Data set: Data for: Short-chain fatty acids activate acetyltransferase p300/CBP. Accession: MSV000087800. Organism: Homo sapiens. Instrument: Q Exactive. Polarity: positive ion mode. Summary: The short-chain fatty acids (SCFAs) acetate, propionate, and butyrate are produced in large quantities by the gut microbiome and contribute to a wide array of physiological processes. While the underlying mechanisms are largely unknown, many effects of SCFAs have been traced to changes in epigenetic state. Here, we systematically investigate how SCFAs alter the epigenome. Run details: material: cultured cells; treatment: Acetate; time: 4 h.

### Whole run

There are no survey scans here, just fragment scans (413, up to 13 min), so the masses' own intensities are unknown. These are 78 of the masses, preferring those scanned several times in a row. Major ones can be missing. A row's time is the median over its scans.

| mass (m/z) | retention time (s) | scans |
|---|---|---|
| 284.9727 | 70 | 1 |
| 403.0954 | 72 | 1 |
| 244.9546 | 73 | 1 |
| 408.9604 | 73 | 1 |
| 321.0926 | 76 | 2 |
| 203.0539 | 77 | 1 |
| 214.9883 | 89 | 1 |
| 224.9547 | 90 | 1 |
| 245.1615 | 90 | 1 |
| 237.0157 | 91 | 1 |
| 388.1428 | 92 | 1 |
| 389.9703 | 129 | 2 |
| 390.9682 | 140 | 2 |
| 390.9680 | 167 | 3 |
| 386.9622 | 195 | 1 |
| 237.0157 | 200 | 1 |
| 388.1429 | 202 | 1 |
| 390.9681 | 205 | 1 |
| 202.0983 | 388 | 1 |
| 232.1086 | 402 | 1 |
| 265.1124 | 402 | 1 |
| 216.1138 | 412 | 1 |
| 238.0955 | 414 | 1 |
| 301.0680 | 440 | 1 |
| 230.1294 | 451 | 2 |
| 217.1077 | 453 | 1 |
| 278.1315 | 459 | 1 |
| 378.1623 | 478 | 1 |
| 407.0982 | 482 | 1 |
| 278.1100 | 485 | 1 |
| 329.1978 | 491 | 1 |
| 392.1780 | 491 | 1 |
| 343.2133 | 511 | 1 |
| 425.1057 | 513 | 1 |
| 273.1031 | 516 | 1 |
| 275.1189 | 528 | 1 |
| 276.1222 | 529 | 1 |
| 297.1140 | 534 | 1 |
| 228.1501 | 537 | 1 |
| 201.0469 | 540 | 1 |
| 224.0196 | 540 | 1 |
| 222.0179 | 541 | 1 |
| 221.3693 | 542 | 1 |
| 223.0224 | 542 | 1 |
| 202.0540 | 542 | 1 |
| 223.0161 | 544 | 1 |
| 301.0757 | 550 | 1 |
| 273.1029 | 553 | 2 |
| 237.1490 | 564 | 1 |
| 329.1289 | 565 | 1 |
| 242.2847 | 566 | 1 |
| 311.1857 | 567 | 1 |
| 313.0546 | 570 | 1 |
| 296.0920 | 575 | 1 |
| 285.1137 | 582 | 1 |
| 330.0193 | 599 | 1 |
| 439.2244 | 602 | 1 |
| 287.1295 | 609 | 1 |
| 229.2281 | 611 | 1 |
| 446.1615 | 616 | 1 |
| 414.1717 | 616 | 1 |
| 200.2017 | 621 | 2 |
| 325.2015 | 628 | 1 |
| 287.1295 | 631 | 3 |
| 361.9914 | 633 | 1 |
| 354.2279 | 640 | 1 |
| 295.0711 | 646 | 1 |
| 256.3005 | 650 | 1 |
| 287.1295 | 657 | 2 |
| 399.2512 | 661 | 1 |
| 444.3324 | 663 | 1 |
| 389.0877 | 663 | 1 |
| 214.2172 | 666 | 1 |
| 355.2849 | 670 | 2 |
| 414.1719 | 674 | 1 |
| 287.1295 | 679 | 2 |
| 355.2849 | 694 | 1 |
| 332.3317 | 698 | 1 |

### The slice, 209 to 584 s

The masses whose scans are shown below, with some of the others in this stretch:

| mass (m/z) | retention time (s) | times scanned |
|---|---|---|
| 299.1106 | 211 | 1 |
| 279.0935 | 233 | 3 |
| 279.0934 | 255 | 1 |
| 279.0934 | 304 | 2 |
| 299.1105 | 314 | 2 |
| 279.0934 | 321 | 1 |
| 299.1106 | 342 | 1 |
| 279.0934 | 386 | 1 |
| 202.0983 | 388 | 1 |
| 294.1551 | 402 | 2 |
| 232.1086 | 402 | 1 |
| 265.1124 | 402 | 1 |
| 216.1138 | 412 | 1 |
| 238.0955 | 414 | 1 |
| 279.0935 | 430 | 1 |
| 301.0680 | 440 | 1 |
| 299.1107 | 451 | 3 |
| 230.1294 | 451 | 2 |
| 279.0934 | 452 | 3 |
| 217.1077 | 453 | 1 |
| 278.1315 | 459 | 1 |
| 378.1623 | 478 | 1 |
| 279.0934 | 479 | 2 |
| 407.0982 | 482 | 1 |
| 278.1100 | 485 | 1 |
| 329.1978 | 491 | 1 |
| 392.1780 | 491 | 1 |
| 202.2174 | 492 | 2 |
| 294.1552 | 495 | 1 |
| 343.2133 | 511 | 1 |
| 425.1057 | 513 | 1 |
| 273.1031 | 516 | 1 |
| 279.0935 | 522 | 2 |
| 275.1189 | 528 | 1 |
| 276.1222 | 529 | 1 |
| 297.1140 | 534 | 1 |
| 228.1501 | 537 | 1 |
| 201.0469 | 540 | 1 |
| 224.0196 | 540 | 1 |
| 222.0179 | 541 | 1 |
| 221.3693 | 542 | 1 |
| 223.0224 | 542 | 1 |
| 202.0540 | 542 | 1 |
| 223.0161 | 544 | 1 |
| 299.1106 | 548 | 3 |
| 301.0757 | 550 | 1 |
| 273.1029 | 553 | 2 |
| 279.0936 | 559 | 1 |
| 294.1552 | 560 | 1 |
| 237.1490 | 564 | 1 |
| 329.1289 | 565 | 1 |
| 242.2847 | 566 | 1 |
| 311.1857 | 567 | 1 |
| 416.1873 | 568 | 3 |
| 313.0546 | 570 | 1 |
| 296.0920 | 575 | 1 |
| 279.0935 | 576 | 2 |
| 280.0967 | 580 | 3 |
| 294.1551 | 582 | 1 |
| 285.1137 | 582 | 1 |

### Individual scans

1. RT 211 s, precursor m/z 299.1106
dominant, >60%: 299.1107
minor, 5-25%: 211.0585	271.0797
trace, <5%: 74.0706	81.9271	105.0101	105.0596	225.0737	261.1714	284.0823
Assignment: Likely Triethyl citrate, CCOC(=O)CC(O)(CC(=O)OCC)C(=O)OCC (C12H20O7, [M+Na]+). Estimated probability 0.89. Class: Carboxylic acids and derivatives.
Peak assignments: 299.1107: precursor | 271.0797: C10H16NaO7+ (loss of C2H4) | 225.0737: C9H14NaO5+ (loss of C3H6O2) | 211.0585: C8H12NaO5+ (loss of C4H8O2)
Candidates for C12H20O7 [M+Na]+, with the chance of each: 89% Triethyl citrate, CCOC(=O)CC(O)(CC(=O)OCC)C(=O)OCC | 11% not listed

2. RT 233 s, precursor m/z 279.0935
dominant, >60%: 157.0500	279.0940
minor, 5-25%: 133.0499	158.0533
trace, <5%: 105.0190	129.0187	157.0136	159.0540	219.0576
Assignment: Best ion formula, uncertain: C18H16OP+. Much of the strong signal is not assigned to this ion.

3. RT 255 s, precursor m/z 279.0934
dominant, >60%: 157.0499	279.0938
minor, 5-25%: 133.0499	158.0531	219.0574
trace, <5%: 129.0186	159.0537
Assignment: Best ion formula, uncertain: C18H16OP+. Much of the strong signal is not assigned to this ion.

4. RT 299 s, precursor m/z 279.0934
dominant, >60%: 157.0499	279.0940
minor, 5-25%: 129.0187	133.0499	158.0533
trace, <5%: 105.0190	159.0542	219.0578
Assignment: Best ion formula, uncertain: C18H16OP+. Much of the strong signal is not assigned to this ion.

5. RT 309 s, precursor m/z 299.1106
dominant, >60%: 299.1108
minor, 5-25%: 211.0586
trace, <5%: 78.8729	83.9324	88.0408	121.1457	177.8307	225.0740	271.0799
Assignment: Likely Triethyl citrate, CCOC(=O)CC(O)(CC(=O)OCC)C(=O)OCC (C12H20O7, [M+Na]+). Estimated probability 0.90. Class: Carboxylic acids and derivatives.
Peak assignments: 299.1108: precursor | 271.0799: C10H16NaO7+ (loss of C2H4) | 225.0740: C9H14NaO5+ (loss of C3H6O2) | 211.0586: C8H12NaO5+ (loss of C4H8O2)
Candidates for C12H20O7 [M+Na]+, with the chance of each: 90% Triethyl citrate, CCOC(=O)CC(O)(CC(=O)OCC)C(=O)OCC | 10% not listed

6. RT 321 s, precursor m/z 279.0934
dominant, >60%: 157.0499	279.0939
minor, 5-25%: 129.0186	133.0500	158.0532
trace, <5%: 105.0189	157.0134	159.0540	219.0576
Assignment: Best ion formula, uncertain: C18H16OP+. Much of the strong signal is not assigned to this ion.

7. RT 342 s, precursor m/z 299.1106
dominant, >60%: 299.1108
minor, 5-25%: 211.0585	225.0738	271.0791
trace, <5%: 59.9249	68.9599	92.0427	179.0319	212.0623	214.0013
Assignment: Likely Triethyl citrate, CCOC(=O)CC(O)(CC(=O)OCC)C(=O)OCC (C12H20O7, [M+Na]+). Estimated probability 0.90. Class: Carboxylic acids and derivatives.
Peak assignments: 299.1108: precursor | 271.0791: C10H16NaO7+ (loss of C2H4) | 225.0738: C9H14NaO5+ (loss of C3H6O2) | 211.0585: C8H12NaO5+ (loss of C4H8O2) | 179.0319: C7H8NaO4+ (loss of C5H12O3)
Candidates for C12H20O7 [M+Na]+, with the chance of each: 90% Triethyl citrate, CCOC(=O)CC(O)(CC(=O)OCC)C(=O)OCC | 10% not listed

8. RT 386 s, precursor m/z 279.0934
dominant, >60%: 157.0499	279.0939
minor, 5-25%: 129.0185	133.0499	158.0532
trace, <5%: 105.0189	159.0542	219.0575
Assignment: Best ion formula, uncertain: C18H16OP+. Much of the strong signal is not assigned to this ion.

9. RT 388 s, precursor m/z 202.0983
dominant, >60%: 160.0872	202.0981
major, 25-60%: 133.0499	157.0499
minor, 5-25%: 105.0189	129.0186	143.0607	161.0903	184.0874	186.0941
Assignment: Mass differences fit H2O to 184.0874, C2H2O to 160.0872. Fragments with one fitting formula: 160.0872 C9H10N3+, 143.0607 C9H7N2+.

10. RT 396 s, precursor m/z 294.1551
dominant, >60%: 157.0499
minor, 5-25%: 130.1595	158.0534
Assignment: Likely Triethyl citrate, CCOC(=O)CC(O)(CC(=O)OCC)C(=O)OCC (C12H20O7, [M+NH4]+). Estimated probability 0.86. Class: Carboxylic acids and derivatives.
Candidates for C12H20O7 [M+NH4]+, with the chance of each: 86% Triethyl citrate, CCOC(=O)CC(O)(CC(=O)OCC)C(=O)OCC | 14% not listed

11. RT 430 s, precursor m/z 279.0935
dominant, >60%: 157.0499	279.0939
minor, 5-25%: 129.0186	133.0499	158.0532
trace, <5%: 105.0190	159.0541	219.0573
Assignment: Best ion formula, uncertain: C18H16OP+. Much of the strong signal is not assigned to this ion.

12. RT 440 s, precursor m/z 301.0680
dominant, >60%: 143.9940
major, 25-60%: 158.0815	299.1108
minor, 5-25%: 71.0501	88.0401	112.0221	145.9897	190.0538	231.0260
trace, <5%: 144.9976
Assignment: Candidate ion formulas, none certain: C12H17N2O3S2+, score 0.73. If right, neutral C12H16N2O3S2, [M+H]+. If C12H17N2O3S2+: fragments: 231.0260 C8H11N2O2S2+, 190.0538 C7H12NO3S+, 158.0815 C7H12NO3+, 143.9940 C5H6NS2+, 112.0221 C5H6NS+, 88.0401 C3H6NO2+, 71.0501 C4H7O+.

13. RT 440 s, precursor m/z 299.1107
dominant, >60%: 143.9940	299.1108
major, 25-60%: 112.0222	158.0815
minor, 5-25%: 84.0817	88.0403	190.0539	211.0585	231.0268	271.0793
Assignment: Best ion formula, uncertain: C12H20NaO7+. Much of the strong signal is not assigned to this ion.

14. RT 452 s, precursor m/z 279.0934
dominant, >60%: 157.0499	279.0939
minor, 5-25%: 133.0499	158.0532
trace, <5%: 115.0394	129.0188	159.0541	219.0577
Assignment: Best ion formula, uncertain: C18H16OP+. Much of the strong signal is not assigned to this ion.

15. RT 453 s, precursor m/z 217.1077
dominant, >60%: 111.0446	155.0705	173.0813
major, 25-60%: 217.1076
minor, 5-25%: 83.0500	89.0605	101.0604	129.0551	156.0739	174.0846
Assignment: Tentatively Lactone G (AA-DEG), O=C1CCCCC(=O)OCCOCCO1 (C10H16O5, [M+H]+). Estimated probability 0.62.
Peak assignments: 217.1076: precursor | 173.0813: C8H13O4+ (loss of C2H4O) | 155.0705: C8H11O3+ (loss of C2H6O2) | 129.0551: C6H9O3+ (loss of C4H8O2) | 111.0446: C6H7O2+ (loss of C4H10O3) | 101.0604: C5H9O2+ (loss of C5H8O3) | 89.0605: C4H9O2+ (loss of C6H8O3) | 83.0500: C5H7O+ (loss of C5H10O4)
Candidates for C10H16O5 [M+H]+, with the chance of each: 62% Lactone G (AA-DEG), O=C1CCCCC(=O)OCCOCCO1 | 38% not listed

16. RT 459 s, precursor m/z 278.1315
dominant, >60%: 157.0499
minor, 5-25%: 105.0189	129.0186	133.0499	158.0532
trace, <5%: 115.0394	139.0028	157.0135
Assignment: Tentatively Triethyl citrate, CCOC(=O)CC(O)(CC(=O)OCC)C(=O)OCC (C12H20O7, [M+H]+). The selected precursor is its M+1 isotope peak. Estimated probability 0.62.

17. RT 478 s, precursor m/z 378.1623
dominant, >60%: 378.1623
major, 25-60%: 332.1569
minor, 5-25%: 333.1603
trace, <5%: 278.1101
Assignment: Best ion formula, uncertain: C22H21FN3O2+. Estimated probability 0.60.
Peak assignments: 378.1623: precursor | 332.1569: C21H19FN3+ (loss of CH2O2) | 278.1101: C17H13FN3+ (loss of C5H8O2)

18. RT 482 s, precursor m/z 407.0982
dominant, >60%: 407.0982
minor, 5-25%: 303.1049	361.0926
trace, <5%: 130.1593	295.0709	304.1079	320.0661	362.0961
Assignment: Mass differences fit CH2O2 to 361.0926. Fragments with one fitting formula: 130.1593 C8H20N+.

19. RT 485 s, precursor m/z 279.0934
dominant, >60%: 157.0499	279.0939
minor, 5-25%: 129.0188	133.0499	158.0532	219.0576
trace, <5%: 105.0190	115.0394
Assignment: Best ion formula, uncertain: C18H16OP+.

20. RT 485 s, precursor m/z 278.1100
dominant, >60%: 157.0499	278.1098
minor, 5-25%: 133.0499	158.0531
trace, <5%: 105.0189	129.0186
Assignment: No annotation.

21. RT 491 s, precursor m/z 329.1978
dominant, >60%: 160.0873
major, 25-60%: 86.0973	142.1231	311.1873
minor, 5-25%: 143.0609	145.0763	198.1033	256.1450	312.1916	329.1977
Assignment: Mass differences fit H2O to 311.1873. Fragments with one fitting formula: 160.0873 C9H10N3+, 145.0763 C9H9N2+, 143.0609 C9H7N2+, 142.1231 C8H16NO+.

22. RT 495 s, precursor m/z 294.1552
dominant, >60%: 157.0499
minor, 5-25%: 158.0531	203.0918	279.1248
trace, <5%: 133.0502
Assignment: Likely Triethyl citrate, CCOC(=O)CC(O)(CC(=O)OCC)C(=O)OCC (C12H20O7, [M+NH4]+). Estimated probability 0.79. Class: Carboxylic acids and derivatives.
Peak assignments: 203.0918: C9H15O5+ (loss of C3H9NO2)
Candidates for C12H20O7 [M+NH4]+, with the chance of each: 79% Triethyl citrate, CCOC(=O)CC(O)(CC(=O)OCC)C(=O)OCC | 21% not listed

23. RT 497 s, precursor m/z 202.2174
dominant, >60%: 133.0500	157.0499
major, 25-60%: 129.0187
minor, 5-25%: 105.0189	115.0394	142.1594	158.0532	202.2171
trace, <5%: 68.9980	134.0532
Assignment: Best ion formula, uncertain: C12H28NO+. A better scan would help confirm this. Much of the strong signal is not assigned to this ion.

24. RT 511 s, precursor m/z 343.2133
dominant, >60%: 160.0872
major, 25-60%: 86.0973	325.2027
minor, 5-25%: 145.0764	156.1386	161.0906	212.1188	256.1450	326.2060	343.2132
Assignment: Mass differences fit H2O to 325.2027. Fragments with one fitting formula: 160.0872 C9H10N3+, 156.1386 C9H18NO+, 145.0764 C9H9N2+.

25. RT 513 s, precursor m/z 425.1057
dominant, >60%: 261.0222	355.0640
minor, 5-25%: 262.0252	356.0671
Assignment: Candidate ion formulas, none certain: C17H22NaO11+, score 0.15.

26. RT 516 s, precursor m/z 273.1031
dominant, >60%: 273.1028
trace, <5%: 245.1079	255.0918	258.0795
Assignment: Likely formula C18H12N2O ([M+H]+, ion C18H13N2O+). Estimated probability 0.89.
Peak assignments: 273.1028: precursor | 258.0795: C17H10N2O+• | 255.0918: C18H11N2+ (loss of H2O) | 245.1079: C17H13N2+ (loss of CO)
Candidates for C18H12N2O [M+H]+, with the chance of each: 24% 5,7-dihydroindolo[2,3-b]carbazol-6-ol, Oc1c2[nH]c3ccccc3c2cc2c1[nH]c1ccccc12 | 22% 11,12-dihydroindolo[2,3-a]carbazol-5-ol, Oc1cc2c3ccccc3[nH]c2c2[nH]c3ccccc3c12 | 14% O=C1C2=C3Nc4ccccc4C3C=CN2c2ccccc21 | 5% 3-(quinolin-8-ylmethylidene)-1H-indol-2-one, O=C1Nc2ccccc2C1=Cc1cccc2cccnc12 | 35% not listed

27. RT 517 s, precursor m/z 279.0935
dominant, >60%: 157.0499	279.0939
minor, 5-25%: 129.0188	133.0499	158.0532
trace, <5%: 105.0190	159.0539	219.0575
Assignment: Best ion formula, uncertain: C18H16OP+. Much of the strong signal is not assigned to this ion.

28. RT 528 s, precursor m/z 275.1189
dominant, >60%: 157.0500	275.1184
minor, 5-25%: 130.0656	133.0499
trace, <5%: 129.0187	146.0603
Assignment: Fragments with one fitting formula: 130.0656 C9H8N+.

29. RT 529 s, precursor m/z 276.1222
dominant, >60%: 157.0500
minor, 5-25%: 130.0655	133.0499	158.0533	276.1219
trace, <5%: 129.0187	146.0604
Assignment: Best ion formula, uncertain: C13H19NNaO4+. Estimated probability 0.63.
Peak assignments: 276.1219: precursor | 146.0604: C9H8NO+ | 130.0655: C9H8N+

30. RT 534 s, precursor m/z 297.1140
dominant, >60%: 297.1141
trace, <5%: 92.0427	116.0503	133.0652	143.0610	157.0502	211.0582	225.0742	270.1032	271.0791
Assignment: Mass differences fit HCN to 270.1032. Fragments with one fitting formula: 143.0610 C9H7N2+, 116.0503 C8H6N+.

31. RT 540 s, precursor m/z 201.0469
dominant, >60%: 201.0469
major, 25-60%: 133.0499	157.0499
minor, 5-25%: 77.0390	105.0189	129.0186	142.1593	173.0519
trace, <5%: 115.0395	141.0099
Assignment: Best ion formula, uncertain: C12H10OP+. A better scan would help confirm this.

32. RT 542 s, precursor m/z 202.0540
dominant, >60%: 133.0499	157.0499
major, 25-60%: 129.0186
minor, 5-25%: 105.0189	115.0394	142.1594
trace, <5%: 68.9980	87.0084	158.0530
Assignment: Fragments with one fitting formula: 115.0394 C5H7O3+.

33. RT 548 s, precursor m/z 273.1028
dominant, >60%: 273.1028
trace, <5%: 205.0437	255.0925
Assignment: Composition C18H13N2O+; not identified further. A better scan would help confirm this.

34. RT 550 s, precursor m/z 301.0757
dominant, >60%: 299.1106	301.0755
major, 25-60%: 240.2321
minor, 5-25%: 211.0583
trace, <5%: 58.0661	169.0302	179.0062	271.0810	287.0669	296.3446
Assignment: Best ion formula, uncertain: C18H15NaOP+. This ion alone may not settle the call. Much of the strong signal is not assigned to this ion.

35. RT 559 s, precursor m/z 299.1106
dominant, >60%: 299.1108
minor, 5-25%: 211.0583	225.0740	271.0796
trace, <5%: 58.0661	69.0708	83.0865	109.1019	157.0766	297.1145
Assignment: Likely Triethyl citrate, CCOC(=O)CC(O)(CC(=O)OCC)C(=O)OCC (C12H20O7, [M+Na]+). Estimated probability 0.88. Class: Carboxylic acids and derivatives.
Peak assignments: 299.1108: precursor | 271.0796: C10H16NaO7+ (loss of C2H4) | 225.0740: C9H14NaO5+ (loss of C3H6O2) | 211.0583: C8H12NaO5+ (loss of C4H8O2) | 109.1019: C8H13+ (loss of C4H7NaO7) | 83.0865: C6H11+ | 69.0708: C5H9+
Candidates for C12H20O7 [M+Na]+, with the chance of each: 88% Triethyl citrate, CCOC(=O)CC(O)(CC(=O)OCC)C(=O)OCC | 12% not listed

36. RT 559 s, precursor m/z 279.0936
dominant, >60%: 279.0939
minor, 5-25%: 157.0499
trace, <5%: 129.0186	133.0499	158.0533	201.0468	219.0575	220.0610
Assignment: Best ion formula, uncertain: C18H16OP+.

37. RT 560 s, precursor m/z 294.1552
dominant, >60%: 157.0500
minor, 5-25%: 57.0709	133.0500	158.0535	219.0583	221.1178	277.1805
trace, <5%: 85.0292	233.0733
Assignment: Likely Triethyl citrate, CCOC(=O)CC(O)(CC(=O)OCC)C(=O)OCC (C12H20O7, [M+NH4]+). Estimated probability 0.71. Class: Carboxylic acids and derivatives.
Peak assignments: 57.0709: C4H9+
Candidates for C12H20O7 [M+NH4]+, with the chance of each: 71% Triethyl citrate, CCOC(=O)CC(O)(CC(=O)OCC)C(=O)OCC | 29% not listed

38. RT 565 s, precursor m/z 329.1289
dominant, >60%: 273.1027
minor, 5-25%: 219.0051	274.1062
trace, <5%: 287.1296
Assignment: Candidate ion formulas, none certain: C21H17N2O2+, score 0.10.

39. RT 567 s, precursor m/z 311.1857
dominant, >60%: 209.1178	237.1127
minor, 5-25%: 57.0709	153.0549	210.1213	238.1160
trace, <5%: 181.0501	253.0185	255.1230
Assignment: Likely formula C17H26O5 ([M+H]+, ion C17H27O5+). Estimated probability 0.81.
Peak assignments: 255.1230: C13H19O5+ (loss of C4H8) | 237.1127: C13H17O4+ (loss of C4H10O) | 209.1178: C12H17O3+ (loss of C5H10O2) | 181.0501: C9H9O4+ (loss of C8H18O) | 153.0549: C8H9O3+ (loss of C9H18O2) | 57.0709: C4H9+

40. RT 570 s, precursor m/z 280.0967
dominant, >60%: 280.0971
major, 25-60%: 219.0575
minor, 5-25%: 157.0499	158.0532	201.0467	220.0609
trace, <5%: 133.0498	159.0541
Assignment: Best ion formula, uncertain: C18H16OP+. The selected precursor is its M+1 isotope peak.

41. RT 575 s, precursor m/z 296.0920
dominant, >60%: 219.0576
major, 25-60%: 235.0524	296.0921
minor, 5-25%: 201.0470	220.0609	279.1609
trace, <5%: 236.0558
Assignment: Tentatively O=P(Oc1ccccc1)(c1ccccc1)c1ccccc1 (C18H15O2P, [M+H]+). The selected precursor is its M+1 isotope peak. Estimated probability 0.57.

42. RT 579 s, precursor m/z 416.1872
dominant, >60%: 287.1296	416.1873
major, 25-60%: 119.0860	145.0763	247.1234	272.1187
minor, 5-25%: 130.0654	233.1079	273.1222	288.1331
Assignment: Fragments with one fitting formula: 145.0763 C9H9N2+, 130.0654 C9H8N+, 119.0860 C9H11+.

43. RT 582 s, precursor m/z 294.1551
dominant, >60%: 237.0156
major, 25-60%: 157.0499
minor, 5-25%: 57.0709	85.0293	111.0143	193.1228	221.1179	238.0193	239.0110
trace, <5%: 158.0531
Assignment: Composition C12H24NO7+; not identified further. A better scan would help confirm this. Much of the strong signal is not assigned to this ion.

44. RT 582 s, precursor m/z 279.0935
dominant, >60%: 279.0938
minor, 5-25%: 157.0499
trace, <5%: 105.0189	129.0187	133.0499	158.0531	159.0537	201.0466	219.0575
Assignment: Best ion formula, uncertain: C18H16OP+.

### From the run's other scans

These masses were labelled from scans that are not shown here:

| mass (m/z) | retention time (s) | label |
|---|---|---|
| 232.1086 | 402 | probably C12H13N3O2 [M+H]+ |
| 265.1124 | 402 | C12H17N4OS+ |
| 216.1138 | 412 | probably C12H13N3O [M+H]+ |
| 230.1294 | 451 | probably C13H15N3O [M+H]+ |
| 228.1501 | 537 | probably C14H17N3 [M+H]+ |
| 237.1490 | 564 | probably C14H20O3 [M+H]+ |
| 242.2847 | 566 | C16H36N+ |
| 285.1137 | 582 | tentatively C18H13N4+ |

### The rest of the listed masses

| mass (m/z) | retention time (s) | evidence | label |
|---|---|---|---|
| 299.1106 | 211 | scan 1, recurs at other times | likely Triethyl citrate, C12H20O7 [M+Na]+, usually a lab contaminant (perhaps background, or a peak's tail) |
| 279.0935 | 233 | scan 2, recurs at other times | tentatively C18H16OP+ (the spectrum may be mixed) (perhaps background, or a peak's tail) |
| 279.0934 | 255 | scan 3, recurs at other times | tentatively C18H16OP+ (the spectrum may be mixed) (perhaps background, or a peak's tail) |
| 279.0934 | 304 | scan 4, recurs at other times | tentatively C18H16OP+ (the spectrum may be mixed) (perhaps background, or a peak's tail) |
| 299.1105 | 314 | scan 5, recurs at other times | likely Triethyl citrate, C12H20O7 [M+Na]+, usually a lab contaminant (perhaps background, or a peak's tail) |
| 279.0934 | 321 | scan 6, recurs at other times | tentatively C18H16OP+ (the spectrum may be mixed) (perhaps background, or a peak's tail) |
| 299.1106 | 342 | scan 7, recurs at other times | likely Triethyl citrate, C12H20O7 [M+Na]+, usually a lab contaminant (perhaps background, or a peak's tail) |
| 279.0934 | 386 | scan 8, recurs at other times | tentatively C18H16OP+ (the spectrum may be mixed) (perhaps background, or a peak's tail) |
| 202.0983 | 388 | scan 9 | unassigned |
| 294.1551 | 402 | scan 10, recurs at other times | likely Triethyl citrate, C12H20O7 [M+NH4]+, usually a lab contaminant (perhaps background, or a peak's tail) |
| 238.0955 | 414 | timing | probably [M+Na]+ of the molecule that gives 216.1138 (C12H13N3O) |
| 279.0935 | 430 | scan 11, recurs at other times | tentatively C18H16OP+ (the spectrum may be mixed) (perhaps background, or a peak's tail) |
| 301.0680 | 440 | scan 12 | unassigned |
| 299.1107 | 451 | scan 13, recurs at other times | tentatively C12H20NaO7+ (the spectrum may be mixed) (perhaps background, or a peak's tail) |
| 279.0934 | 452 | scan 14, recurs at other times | tentatively C18H16OP+ (the spectrum may be mixed) (perhaps background, or a peak's tail) |
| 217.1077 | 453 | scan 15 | tentatively Lactone G (AA-DEG), C10H16O5 [M+H]+, usually a lab contaminant |
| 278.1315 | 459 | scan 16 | perhaps an isotope peak of C12H21O7+ |
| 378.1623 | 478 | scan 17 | tentatively C22H21FN3O2+ |
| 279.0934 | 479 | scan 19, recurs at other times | tentatively C18H16OP+ (perhaps background, or a peak's tail) |
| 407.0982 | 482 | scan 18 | unassigned |
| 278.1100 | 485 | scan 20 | unassigned |
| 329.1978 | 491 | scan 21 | unassigned |
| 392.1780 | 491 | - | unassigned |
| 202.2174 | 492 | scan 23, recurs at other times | tentatively C12H28NO+ (the spectrum may be mixed) (perhaps background, or a peak's tail) |
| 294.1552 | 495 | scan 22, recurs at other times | likely Triethyl citrate, C12H20O7 [M+NH4]+, usually a lab contaminant (perhaps background, or a peak's tail) |
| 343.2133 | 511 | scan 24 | unassigned |
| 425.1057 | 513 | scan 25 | unassigned |
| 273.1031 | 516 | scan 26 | probably C18H12N2O [M+H]+ |
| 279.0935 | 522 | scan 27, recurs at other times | tentatively C18H16OP+ (the spectrum may be mixed) (perhaps background, or a peak's tail) |
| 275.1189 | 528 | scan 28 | unassigned |
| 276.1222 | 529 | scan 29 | tentatively C13H19NNaO4+ |
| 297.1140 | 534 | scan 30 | unassigned |
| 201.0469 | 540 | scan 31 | tentatively C12H10OP+ |
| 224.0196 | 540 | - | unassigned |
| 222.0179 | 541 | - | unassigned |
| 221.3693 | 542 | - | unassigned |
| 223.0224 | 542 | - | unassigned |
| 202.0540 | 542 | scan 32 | unassigned |
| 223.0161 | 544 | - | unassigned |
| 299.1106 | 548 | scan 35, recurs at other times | likely Triethyl citrate, C12H20O7 [M+Na]+, usually a lab contaminant (perhaps background, or a peak's tail) |
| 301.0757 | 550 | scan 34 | tentatively C18H15NaOP+ (the spectrum may be mixed) |
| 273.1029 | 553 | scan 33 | probably C18H13N2O+ |
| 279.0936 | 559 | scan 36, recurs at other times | tentatively C18H16OP+ (perhaps background, or a peak's tail) |
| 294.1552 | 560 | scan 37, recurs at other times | likely Triethyl citrate, C12H20O7 [M+NH4]+, usually a lab contaminant (perhaps background, or a peak's tail) |
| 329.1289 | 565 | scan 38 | unassigned |
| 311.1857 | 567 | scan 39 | probably C17H26O5 [M+H]+ |
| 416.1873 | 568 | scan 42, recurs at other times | unassigned (perhaps background, or a peak's tail) |
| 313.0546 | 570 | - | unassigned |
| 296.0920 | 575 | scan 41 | perhaps an isotope peak of C18H16O2P+ |
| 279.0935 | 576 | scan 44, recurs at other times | tentatively C18H16OP+ (perhaps background, or a peak's tail) |
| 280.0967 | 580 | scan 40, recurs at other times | perhaps an isotope peak of C18H16OP+ (perhaps background, or a peak's tail) |
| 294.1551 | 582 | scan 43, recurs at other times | probably C12H24NO7+ (the spectrum may be mixed) (perhaps background, or a peak's tail) |

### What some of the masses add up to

- At 412 s, 2 masses probably come from one molecule, C12H13N3O: 216.1138 [M+H]+ and 238.0955 [M+Na]+.